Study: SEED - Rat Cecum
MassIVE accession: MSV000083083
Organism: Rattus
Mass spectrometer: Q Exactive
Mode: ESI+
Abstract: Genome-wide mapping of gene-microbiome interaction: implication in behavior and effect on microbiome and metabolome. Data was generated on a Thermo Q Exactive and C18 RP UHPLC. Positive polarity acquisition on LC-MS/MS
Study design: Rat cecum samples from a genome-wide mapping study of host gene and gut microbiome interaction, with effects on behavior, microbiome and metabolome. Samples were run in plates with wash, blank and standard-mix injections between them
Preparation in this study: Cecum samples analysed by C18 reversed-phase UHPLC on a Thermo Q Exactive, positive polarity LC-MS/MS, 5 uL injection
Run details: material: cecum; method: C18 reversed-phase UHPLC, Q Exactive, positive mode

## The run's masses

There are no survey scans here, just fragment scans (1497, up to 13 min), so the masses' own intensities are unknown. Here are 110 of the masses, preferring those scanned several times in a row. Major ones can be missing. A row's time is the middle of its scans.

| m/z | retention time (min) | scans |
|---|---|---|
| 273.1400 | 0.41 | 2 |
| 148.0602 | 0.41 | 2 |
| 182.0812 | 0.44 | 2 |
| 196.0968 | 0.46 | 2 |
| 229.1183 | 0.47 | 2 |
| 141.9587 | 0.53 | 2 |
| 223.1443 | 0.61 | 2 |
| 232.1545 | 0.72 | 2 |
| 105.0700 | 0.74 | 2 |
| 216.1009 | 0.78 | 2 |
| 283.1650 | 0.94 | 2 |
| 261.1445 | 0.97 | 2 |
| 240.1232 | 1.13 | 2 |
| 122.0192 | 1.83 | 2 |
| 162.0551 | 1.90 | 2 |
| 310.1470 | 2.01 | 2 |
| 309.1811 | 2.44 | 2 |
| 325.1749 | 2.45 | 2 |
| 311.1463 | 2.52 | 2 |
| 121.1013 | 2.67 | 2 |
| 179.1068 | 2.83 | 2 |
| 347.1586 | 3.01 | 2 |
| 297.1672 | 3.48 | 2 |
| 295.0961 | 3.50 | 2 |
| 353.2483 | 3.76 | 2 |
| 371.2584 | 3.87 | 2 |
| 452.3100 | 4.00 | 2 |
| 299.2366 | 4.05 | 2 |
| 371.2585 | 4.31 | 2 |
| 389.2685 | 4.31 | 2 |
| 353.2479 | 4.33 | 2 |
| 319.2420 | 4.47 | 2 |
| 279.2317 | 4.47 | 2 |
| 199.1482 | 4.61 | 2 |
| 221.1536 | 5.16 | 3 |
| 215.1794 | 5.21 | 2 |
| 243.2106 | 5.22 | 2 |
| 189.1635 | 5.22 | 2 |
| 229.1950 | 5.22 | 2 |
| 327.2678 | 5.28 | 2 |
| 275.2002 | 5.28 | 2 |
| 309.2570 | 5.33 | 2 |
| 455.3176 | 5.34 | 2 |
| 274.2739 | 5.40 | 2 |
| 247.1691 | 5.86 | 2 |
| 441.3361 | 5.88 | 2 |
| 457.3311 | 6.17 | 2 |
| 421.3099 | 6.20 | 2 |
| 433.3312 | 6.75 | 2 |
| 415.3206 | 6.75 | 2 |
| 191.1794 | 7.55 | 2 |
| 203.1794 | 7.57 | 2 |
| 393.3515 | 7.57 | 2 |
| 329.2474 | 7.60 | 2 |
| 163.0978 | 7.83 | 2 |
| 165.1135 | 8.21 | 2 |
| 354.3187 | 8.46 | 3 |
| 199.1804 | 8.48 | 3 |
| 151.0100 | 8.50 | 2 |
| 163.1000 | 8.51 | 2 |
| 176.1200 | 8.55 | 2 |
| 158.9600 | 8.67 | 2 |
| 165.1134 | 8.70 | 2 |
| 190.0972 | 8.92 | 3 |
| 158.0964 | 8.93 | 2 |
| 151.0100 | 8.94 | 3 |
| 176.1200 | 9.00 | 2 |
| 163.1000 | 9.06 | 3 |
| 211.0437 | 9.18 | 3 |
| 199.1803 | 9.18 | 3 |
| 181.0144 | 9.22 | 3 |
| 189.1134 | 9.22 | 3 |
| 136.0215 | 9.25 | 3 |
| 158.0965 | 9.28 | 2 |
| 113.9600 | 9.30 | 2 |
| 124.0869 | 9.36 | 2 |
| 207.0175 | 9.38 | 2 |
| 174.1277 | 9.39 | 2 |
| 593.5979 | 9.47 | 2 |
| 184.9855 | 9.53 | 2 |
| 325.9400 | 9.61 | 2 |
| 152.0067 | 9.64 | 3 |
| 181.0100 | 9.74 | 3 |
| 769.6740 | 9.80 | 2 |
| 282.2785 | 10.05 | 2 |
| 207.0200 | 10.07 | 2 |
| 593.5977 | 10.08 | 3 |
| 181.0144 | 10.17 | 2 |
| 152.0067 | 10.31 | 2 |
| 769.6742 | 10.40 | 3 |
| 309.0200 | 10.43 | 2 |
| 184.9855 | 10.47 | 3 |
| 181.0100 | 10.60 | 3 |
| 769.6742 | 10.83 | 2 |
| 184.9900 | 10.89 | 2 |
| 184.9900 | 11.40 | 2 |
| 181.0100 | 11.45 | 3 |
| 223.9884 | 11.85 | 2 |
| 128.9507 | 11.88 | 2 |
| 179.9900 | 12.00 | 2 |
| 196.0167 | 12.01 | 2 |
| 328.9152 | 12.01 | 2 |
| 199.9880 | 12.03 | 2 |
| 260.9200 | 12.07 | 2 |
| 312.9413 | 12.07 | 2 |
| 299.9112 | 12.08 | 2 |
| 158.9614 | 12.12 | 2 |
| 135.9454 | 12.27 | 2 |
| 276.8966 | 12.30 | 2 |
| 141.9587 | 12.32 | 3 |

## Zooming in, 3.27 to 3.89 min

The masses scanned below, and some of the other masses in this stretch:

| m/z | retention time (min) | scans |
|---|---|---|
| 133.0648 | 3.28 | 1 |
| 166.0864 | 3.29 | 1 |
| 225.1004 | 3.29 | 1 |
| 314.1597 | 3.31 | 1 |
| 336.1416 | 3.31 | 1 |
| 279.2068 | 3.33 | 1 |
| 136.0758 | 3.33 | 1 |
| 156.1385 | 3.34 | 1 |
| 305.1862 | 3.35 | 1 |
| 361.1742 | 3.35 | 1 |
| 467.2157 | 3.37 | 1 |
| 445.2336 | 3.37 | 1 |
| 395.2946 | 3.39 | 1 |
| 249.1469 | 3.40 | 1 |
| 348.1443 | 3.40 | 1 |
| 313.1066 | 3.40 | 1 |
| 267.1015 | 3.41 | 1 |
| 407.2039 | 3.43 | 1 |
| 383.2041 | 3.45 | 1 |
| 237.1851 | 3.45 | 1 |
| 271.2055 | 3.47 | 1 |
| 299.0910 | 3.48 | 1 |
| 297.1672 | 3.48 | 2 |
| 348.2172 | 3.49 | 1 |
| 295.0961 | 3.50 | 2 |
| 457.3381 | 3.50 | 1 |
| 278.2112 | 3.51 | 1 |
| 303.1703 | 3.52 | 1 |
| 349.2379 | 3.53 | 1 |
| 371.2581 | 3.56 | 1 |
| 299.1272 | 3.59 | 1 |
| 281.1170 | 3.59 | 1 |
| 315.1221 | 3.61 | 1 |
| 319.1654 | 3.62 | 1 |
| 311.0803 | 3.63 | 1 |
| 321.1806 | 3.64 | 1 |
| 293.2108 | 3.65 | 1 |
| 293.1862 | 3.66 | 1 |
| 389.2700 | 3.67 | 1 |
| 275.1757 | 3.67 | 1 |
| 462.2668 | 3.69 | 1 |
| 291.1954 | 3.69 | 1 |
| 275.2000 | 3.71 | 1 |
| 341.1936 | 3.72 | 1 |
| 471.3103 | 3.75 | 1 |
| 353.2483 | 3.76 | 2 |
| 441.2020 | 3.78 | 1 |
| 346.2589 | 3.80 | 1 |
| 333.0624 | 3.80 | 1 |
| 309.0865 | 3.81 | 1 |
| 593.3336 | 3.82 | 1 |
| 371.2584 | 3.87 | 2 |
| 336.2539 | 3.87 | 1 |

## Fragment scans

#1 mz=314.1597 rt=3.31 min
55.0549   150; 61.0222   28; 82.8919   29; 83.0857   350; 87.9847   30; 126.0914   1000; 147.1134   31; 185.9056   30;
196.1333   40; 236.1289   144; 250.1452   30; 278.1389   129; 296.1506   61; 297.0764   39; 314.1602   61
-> Composition C15H24NO6+; not identified further. Estimated probability 0.97. Class: Carboxylic acids and derivatives.
Annotated peaks:
  55.0549 C4H7+
  83.0857 C6H11+
  126.0914 C7H12NO+ loss of C8H12O5
  196.1333 C11H18NO2+ loss of C4H6O4
  236.1289 C13H18NO3+ loss of C2H6O3
  278.1389 C15H20NO4+ loss of 2 H2O
  314.1602 precursor

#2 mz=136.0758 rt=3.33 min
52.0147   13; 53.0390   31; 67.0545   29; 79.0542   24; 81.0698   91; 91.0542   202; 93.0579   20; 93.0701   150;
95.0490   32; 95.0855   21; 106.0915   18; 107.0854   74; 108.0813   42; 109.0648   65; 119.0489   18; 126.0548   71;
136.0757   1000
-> Composition C8H10NO+; not identified further. Estimated probability 1.00.
Annotated peaks:
  53.0390 C4H5+ loss of C4H5NO
  67.0545 C5H7+ loss of C3H3NO
  79.0542 C6H7+ loss of C2H3NO
  81.0698 C6H9+ loss of C2HNO
  91.0542 C7H7+ loss of CH3NO
  93.0701 C7H9+ loss of HNCO
  95.0490 C6H7O+ loss of C2H3N
  108.0813 C7H10N+ loss of CO
  109.0648 C7H9O+ loss of HCN
  119.0489 C8H7O+ loss of NH3
  136.0757 precursor

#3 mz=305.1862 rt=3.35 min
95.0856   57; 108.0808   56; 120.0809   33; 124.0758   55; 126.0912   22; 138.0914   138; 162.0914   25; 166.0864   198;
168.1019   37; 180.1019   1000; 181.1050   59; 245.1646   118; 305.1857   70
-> Composition C17H25N2O3+; not identified further. Estimated probability 0.98.
Annotated peaks:
  95.0856 C7H11+
  108.0808 C7H10N+ loss of C10H15NO3
  124.0758 C7H10NO+ loss of C10H15NO2
  138.0914 C8H12NO+ loss of C9H13NO2
  166.0864 C9H12NO2+ loss of C8H13NO
  180.1019 C10H14NO2+ loss of C7H11NO
  245.1646 C15H21N2O+ loss of C2H4O2
  305.1857 precursor

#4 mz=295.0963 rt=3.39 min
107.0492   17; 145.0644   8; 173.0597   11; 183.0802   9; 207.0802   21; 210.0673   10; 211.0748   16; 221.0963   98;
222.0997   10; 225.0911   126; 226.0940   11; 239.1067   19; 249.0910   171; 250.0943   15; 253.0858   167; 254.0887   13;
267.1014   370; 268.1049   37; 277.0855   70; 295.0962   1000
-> Composition C18H15O4+; not identified further. Estimated probability 1.00.
Annotated peaks:
  107.0492 C7H7O+ loss of C11H8O3
  207.0802 C15H11O+ loss of C3H4O3
  211.0748 C14H11O2+ loss of C4H4O2
  221.0963 C16H13O+ loss of C2H2O3
  225.0911 C15H13O2+ loss of C3H2O2
  239.1067 C16H15O2+ loss of C2O2
  249.0910 C17H13O2+ loss of CH2O2
  253.0858 C16H13O3+ loss of C2H2O
  267.1014 C17H15O3+ loss of CO
  277.0855 C18H13O3+ loss of H2O
  295.0962 precursor

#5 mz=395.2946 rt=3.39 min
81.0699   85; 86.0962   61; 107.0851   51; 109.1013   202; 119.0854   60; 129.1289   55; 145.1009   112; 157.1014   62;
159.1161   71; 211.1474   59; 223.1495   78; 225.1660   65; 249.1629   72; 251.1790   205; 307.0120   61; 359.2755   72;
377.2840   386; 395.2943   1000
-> Precursor ion composition C27H39O2+; no structure assigned.
Annotated peaks:
  81.0699 C6H9+
  107.0851 C8H11+
  109.1013 C8H13+
  119.0854 C9H11+
  145.1009 C11H13+
  157.1014 C12H13+
  159.1161 C12H15+
  211.1474 C16H19+ loss of C11H20O2
  249.1629 C19H21+ loss of C8H18O2
  251.1790 C19H23+ loss of C8H16O2
  377.2840 C27H37O+ loss of H2O
  395.2943 precursor

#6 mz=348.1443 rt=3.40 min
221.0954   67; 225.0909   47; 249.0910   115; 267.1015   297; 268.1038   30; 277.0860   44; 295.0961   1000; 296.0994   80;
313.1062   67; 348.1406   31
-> Composition C18H22NO6+; not identified further. Estimated probability 0.99.
Annotated peaks:
  221.0954 C16H13O+
  225.0909 C15H13O2+ loss of C3H9NO4
  249.0910 C17H13O2+
  267.1015 C17H15O3+
  277.0860 C18H13O3+
  295.0961 C18H15O4+ loss of 2 H2O + NH3
  313.1062 C18H17O5+ loss of H2O + NH3
  348.1406 precursor

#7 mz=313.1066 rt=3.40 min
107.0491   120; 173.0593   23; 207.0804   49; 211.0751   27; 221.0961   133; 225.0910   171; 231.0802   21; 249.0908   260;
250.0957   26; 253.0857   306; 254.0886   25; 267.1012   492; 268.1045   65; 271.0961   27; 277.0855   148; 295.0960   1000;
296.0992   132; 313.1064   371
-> C18H17O5+; most likely C18H16O5 as [M+H]+. No structure assigned. Estimated probability 0.90.
Annotated peaks:
  107.0491 C7H7O+
  207.0804 C15H11O+ loss of C3H6O4
  221.0961 C16H13O+ loss of C2H4O4
  225.0910 C15H13O2+ loss of C3H4O3
  249.0908 C17H13O2+ loss of CH2O2 + H2O
  253.0857 C16H13O3+ loss of C2H4O2
  267.1012 C17H15O3+ loss of CH2O2
  277.0855 C18H13O3+ loss of 2 H2O
  295.0960 C18H15O4+ loss of H2O
  313.1064 precursor

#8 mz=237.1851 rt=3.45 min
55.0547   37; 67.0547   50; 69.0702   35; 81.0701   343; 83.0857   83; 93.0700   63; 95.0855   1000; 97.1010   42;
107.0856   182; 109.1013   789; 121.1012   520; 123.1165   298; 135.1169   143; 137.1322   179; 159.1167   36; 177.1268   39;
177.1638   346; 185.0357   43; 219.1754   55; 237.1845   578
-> Composition C15H25O2+; not identified further. Estimated probability 1.00.
Annotated peaks:
  67.0547 C5H7+ loss of C10H18O2
  81.0701 C6H9+ loss of C9H16O2
  83.0857 C6H11+ loss of C9H14O2
  93.0700 C7H9+ loss of C8H16O2
  95.0855 C7H11+ loss of C8H14O2
  97.1010 C7H13+ loss of C8H12O2
  107.0856 C8H11+ loss of C7H14O2
  109.1013 C8H13+ loss of C7H12O2
  121.1012 C9H13+ loss of C6H12O2
  123.1165 C9H15+ loss of C6H10O2
  135.1169 C10H15+ loss of C5H10O2
  137.1322 C10H17+ loss of C5H8O2
  177.1638 C13H21+ loss of C2H4O2
  237.1845 precursor

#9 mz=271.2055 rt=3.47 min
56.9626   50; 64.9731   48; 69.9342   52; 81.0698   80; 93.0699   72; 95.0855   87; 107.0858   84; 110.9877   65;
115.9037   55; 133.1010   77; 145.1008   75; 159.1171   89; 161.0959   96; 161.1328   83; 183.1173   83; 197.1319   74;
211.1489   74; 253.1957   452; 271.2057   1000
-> Composition C19H27O+; not identified further. Estimated probability 1.00. Class: Steroids and steroid derivatives.
Chance of each structure:
  CC12CCC3C(CCC4CC(O)CCC43C)C1C=CC2=O as [M+H-H2O]+ (19%)
  CC12CCC3C(CCC4=CCCCC43C)C1CC(O)C2=O as [M+H-H2O]+ (8%)
  CC12CCC3C(CCC4CC=CCC43C)C1C=CC2=O as [M+H]+ (7%)
  something else (66%)
Annotated peaks:
  81.0698 C6H9+ loss of C13H18O
  93.0699 C7H9+ loss of C12H18O
  95.0855 C7H11+ loss of C12H16O
  107.0858 C8H11+ loss of C11H16O
  133.1010 C10H13+ loss of C9H14O
  145.1008 C11H13+ loss of C8H14O
  159.1171 C12H15+ loss of C7H12O
  161.0959 C11H13O+ loss of C8H14
  161.1328 C12H17+ loss of C7H10O
  183.1173 C14H15+ loss of C5H12O
  197.1319 C15H17+ loss of C4H10O
  211.1489 C16H19+ loss of C3H8O
  253.1957 C19H25+ loss of H2O
  271.2057 precursor

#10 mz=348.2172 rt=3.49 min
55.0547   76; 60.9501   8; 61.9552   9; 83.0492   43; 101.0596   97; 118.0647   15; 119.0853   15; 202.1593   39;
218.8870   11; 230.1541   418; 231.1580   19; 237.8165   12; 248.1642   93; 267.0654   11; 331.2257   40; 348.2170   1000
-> Ion formula probably C20H30NO4+. Estimated probability 0.89.
Annotated peaks:
  55.0547 C4H7+
  83.0492 C5H7O+
  101.0596 C5H9O2+
  202.1593 C14H20N+ loss of C6H10O4
  230.1541 C15H20NO+ loss of C5H10O3
  248.1642 C15H22NO2+ loss of C5H8O2
  348.2170 precursor

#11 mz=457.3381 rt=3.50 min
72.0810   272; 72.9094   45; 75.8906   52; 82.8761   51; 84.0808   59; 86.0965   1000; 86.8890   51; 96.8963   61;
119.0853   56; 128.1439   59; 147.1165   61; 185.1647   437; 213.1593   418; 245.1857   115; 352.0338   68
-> C23H45N4O5+; most likely C23H44N4O5 as [M+H]+. No structure assigned. Estimated probability 0.95.
Annotated peaks:
  72.0810 C4H10N+
  84.0808 C5H10N+
  86.0965 C5H12N+
  119.0853 C9H11+
  128.1439 C8H18N+
  147.1165 C11H15+
  185.1647 C10H21N2O+
  213.1593 C11H21N2O2+
  245.1857 C12H25N2O3+

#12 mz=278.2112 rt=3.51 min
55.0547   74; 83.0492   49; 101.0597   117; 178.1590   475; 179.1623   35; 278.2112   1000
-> Composition C17H28NO2+; not identified further. Estimated probability 1.00.
Annotated peaks:
  55.0547 C4H7+
  83.0492 C5H7O+ loss of C12H21NO
  101.0597 C5H9O2+ loss of C12H19N
  178.1590 C12H20N+ loss of C5H8O2
  278.2112 precursor

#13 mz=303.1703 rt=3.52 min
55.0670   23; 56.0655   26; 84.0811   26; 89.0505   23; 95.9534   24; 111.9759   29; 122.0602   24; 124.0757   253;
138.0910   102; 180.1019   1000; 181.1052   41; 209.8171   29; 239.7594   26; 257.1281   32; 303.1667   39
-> Ion formula probably C17H23N2O3+. Estimated probability 0.53.
Annotated peaks:
  124.0757 C7H10NO+ loss of C10H13NO2
  138.0910 C8H12NO+ loss of C9H11NO2
  180.1019 C10H14NO2+ loss of C7H9NO
  303.1667 precursor

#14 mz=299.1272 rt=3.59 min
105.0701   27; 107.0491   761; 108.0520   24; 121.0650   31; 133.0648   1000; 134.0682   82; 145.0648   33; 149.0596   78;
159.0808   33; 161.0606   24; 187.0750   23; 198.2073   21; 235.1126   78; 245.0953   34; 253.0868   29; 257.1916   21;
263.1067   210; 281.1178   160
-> [M+H]+ of Enterolactone (C18H18O4); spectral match. O=C1OCC(Cc2cccc(O)c2)C1Cc1cccc(O)c1. (Lignans, neolignans and related compounds / Furanoid lignans).
Annotated peaks:
  105.0701 C8H9+ loss of C10H10O4
  107.0491 C7H7O+ (piece *Cc1cccc(O)c1)
  121.0650 C8H9O+ loss of C10H10O3
  133.0648 C9H9O+ loss of C9H10O3
  145.0648 C10H9O+ loss of C8H10O3
  149.0596 C9H9O2+ loss of C9H10O2
  159.0808 C11H11O+ loss of C7H8O3
  161.0606 C10H9O2+ loss of C8H10O2
  187.0750 C12H11O2+ loss of C6H8O2
  235.1126 C17H15O+ loss of CH2O2 + H2O
  245.0953 C18H13O+ loss of 3 H2O
  263.1067 C18H15O2+ loss of 2 H2O
  281.1178 C18H17O3+ loss of H2O

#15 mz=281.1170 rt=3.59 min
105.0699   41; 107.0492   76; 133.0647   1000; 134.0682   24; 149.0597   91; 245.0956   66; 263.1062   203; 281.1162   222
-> Comes out with scan 14, and together they fit one molecule, C18H18O4, as [M+H]+ there and [M+H-H2O]+ here. The ion is then C18H17O3+.
Annotated peaks:
  105.0699 C8H9+ loss of C10H8O3
  107.0492 C7H7O+ loss of C11H10O2
  133.0647 C9H9O+ loss of C9H8O2
  149.0597 C9H9O2+ loss of C9H8O
  245.0956 C18H13O+ loss of 2 H2O
  263.1062 C18H15O2+ loss of H2O
  281.1162 precursor

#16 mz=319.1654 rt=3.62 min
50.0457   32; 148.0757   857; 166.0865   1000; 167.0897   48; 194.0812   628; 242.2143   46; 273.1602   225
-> C17H23N2O4+; most likely C17H22N2O4 as [M+H]+. No structure assigned. Estimated probability 0.95.
Annotated peaks:
  148.0757 C9H10NO+ loss of C8H13NO3
  166.0865 C9H12NO2+ loss of C8H11NO2
  194.0812 C10H12NO3+ loss of C7H11NO
  273.1602 C16H21N2O2+ loss of CH2O2

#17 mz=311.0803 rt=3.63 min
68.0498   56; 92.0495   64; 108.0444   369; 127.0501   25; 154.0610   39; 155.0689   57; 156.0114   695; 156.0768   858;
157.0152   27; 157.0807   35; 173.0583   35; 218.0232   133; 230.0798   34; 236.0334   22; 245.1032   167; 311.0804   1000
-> [M+H]+, C12H14N4O4S, COc1cc(NS(=O)(=O)c2ccc(N)cc2)nc(OC)n1, Sulfadimethoxine [level 2] The spectrum does not separate it from Sulfadoxine (COc1ncnc(NS(=O)(=O)c2ccc(N)cc2)c1OC). Class: Benzenoids / Benzene and substituted derivatives.
Annotated peaks:
  92.0495 C6H6N+
  108.0444 C6H6NO+
  127.0501 C5H7N2O2+ loss of C7H8N2O2S
  154.0610 C6H8N3O2+ loss of C6H7NO2S
  156.0114 C6H6NO2S+ loss of C6H9N3O2
  156.0768 C6H10N3O2+ loss of C6H5NO2S
  218.0232 C6H8N3O4S+ loss of C6H7N
  245.1032 C12H13N4O2+ loss of H2O2S
  311.0804 precursor

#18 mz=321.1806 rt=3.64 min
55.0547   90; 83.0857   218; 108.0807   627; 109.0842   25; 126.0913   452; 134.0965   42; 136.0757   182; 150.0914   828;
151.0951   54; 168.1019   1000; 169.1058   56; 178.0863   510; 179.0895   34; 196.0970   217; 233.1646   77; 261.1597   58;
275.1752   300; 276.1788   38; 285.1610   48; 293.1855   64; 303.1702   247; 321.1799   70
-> C17H25N2O4+; most likely C17H24N2O4 as [M+H]+. No structure assigned. Estimated probability 0.92.
Annotated peaks:
  55.0547 C4H7+
  83.0857 C6H11+
  108.0807 C7H10N+
  126.0913 C7H12NO+ loss of C10H13NO3
  134.0965 C9H12N+ loss of C8H13NO4
  136.0757 C8H10NO+ loss of C9H15NO3
  150.0914 C9H12NO+ loss of C8H13NO3
  168.1019 C9H14NO2+ loss of C8H11NO2
  178.0863 C10H12NO2+ loss of C7H13NO2
  196.0970 C10H14NO3+ loss of C7H11NO
  233.1646 C14H21N2O+ loss of C3H4O3
  261.1597 C15H21N2O2+ loss of C2H4O2
  275.1752 C16H23N2O2+ loss of CH2O2
  293.1855 C16H25N2O3+ loss of CO
  303.1702 C17H23N2O3+ loss of H2O
  321.1799 precursor

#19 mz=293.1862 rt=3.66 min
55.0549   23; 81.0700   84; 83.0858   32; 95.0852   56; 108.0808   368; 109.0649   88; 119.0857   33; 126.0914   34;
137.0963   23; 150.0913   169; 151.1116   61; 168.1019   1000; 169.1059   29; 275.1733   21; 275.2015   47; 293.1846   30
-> Composition C16H25N2O3+; not identified further. Estimated probability 0.98.
Annotated peaks:
  81.0700 C6H9+
  95.0852 C7H11+ loss of C9H14N2O3
  108.0808 C7H10N+ loss of C9H15NO3
  109.0649 C7H9O+ loss of C9H16N2O2
  150.0913 C9H12NO+ loss of C7H13NO2
  151.1116 C10H15O+ loss of C6H10N2O2
  168.1019 C9H14NO2+ loss of C7H11NO
  293.1846 precursor

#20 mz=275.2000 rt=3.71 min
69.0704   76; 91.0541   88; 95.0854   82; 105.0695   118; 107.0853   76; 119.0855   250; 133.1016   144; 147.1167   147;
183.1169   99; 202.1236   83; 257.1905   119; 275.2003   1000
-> Ion formula probably C18H27O2+. May be an in-source fragment. Estimated probability 0.86.
Annotated peaks:
  69.0704 C5H9+
  91.0541 C7H7+ loss of C11H20O2
  95.0854 C7H11+ loss of C11H16O2
  105.0695 C8H9+ loss of C10H18O2
  107.0853 C8H11+ loss of C10H16O2
  119.0855 C9H11+ loss of C9H16O2
  133.1016 C10H13+ loss of C8H14O2
  147.1167 C11H15+ loss of C7H12O2
  257.1905 C18H25O+ loss of H2O
  275.2003 precursor

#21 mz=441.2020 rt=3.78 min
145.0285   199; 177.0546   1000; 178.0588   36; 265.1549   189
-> Neutral formula C24H28N2O6 ([M+H]+); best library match Diferuloyl putrescine, SMILES COc1cc(C=CC(=O)NCCCCNC(=O)C=Cc2ccc(O)c(OC)c2)ccc1O. Isomers are not excluded. Class: Benzenoids / Phenols.
Annotated peaks:
  145.0285 C9H5O2+
  177.0546 C10H9O3+ feruloyl acylium
  265.1549 C14H21N2O3+ (piece *NCCCCNC(=O)C=Cc1ccc(O)c(OC)c1)

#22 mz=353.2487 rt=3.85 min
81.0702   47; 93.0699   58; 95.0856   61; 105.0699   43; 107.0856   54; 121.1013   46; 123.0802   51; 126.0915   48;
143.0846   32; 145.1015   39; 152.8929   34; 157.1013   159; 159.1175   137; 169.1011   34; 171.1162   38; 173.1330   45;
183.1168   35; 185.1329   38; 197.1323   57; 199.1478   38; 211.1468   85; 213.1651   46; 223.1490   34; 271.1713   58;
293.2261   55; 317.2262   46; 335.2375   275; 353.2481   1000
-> Composition C24H33O2+; not identified further. Estimated probability 0.99. Class: Steroids and steroid derivatives.
Annotated peaks:
  81.0702 C6H9+
  93.0699 C7H9+
  95.0856 C7H11+
  105.0699 C8H9+
  107.0856 C8H11+
  121.1013 C9H13+
  123.0802 C8H11O+
  143.0846 C11H11+
  145.1015 C11H13+
  157.1013 C12H13+ loss of C12H20O2
  159.1175 C12H15+ loss of C12H18O2
  169.1011 C13H13+ loss of C11H20O2
  171.1162 C13H15+ loss of C11H18O2
  173.1330 C13H17+ loss of C11H16O2
  183.1168 C14H15+ loss of C10H18O2
  185.1329 C14H17+ loss of C10H16O2
  197.1323 C15H17+ loss of C9H16O2
  199.1478 C15H19+ loss of C9H14O2
  223.1490 C17H19+ loss of C7H14O2
  293.2261 C22H29+ loss of C2H4O2
  317.2262 C24H29+ loss of 2 H2O
  335.2375 C24H31O+ loss of H2O
  353.2481 precursor

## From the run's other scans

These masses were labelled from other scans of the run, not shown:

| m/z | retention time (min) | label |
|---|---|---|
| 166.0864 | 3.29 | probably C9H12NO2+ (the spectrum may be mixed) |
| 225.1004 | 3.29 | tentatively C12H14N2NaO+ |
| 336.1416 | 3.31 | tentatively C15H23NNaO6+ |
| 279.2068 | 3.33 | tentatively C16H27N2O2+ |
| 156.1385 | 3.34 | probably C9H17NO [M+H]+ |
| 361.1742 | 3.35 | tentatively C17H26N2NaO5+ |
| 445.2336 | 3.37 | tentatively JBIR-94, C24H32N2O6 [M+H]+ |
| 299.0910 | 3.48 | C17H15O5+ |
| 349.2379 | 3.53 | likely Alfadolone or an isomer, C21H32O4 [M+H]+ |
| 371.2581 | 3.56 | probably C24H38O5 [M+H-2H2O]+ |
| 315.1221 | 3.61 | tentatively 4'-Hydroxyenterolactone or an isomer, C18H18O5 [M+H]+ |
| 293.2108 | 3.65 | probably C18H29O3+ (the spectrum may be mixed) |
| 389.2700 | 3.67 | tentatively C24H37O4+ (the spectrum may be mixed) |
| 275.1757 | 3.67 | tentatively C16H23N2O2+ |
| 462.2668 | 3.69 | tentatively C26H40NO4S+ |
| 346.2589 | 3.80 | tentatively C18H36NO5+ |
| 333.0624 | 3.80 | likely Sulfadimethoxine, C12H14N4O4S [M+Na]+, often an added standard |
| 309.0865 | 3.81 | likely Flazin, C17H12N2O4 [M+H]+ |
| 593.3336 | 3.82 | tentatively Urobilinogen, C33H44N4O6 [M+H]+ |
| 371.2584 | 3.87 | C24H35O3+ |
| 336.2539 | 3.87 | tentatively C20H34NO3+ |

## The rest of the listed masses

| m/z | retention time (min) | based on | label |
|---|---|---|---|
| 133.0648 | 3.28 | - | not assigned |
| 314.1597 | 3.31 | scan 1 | C15H24NO6+ |
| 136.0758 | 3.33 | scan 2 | C8H10NO+ |
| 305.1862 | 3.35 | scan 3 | C17H25N2O3+ |
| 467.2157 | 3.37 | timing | probably [M+Na]+ of the molecule that gives 445.2336 (tentatively JBIR-94) |
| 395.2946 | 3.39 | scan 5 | C27H39O2+ |
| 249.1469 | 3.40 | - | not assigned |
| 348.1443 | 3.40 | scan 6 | C18H22NO6+ |
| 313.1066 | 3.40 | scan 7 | probably C18H16O5 [M+H]+ |
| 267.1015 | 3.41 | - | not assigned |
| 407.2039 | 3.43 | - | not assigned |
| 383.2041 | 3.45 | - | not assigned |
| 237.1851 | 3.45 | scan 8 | C15H25O2+ |
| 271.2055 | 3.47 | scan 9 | C19H27O+ |
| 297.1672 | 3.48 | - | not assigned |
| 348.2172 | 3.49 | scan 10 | tentatively C20H30NO4+ |
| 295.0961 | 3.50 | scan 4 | C18H15O4+ |
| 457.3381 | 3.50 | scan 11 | probably C23H44N4O5 [M+H]+ |
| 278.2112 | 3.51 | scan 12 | C17H28NO2+ |
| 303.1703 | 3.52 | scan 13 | tentatively C17H23N2O3+ |
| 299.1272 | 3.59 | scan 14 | putatively Enterolactone, C18H18O4 [M+H]+ |
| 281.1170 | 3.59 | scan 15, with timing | probably [M+H-H2O]+ of the molecule that gives 299.1272 (putatively Enterolactone) |
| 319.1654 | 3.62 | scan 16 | probably C17H22N2O4 [M+H]+ |
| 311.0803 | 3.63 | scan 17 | putatively Sulfadimethoxine or an isomer, C12H14N4O4S [M+H]+, often an added standard |
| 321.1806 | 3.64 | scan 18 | probably C17H24N2O4 [M+H]+ |
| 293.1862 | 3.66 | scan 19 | C16H25N2O3+ |
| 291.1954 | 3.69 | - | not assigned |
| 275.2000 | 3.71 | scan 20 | tentatively C18H27O2+ |
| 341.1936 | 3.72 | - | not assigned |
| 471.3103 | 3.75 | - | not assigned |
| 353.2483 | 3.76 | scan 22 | C24H33O2+ |
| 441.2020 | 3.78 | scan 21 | putatively Diferuloyl putrescine, C24H28N2O6 [M+H]+ |

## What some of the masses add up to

- At 3.37 min, 2 masses probably come from one molecule, tentatively JBIR-94 (C24H32N2O6): 445.2336 [M+H]+ and 467.2157 [M+Na]+.
- At 3.59 min, 2 masses probably come from one molecule, putatively Enterolactone (C18H18O4): 299.1272 [M+H]+ and 281.1170 [M+H-H2O]+.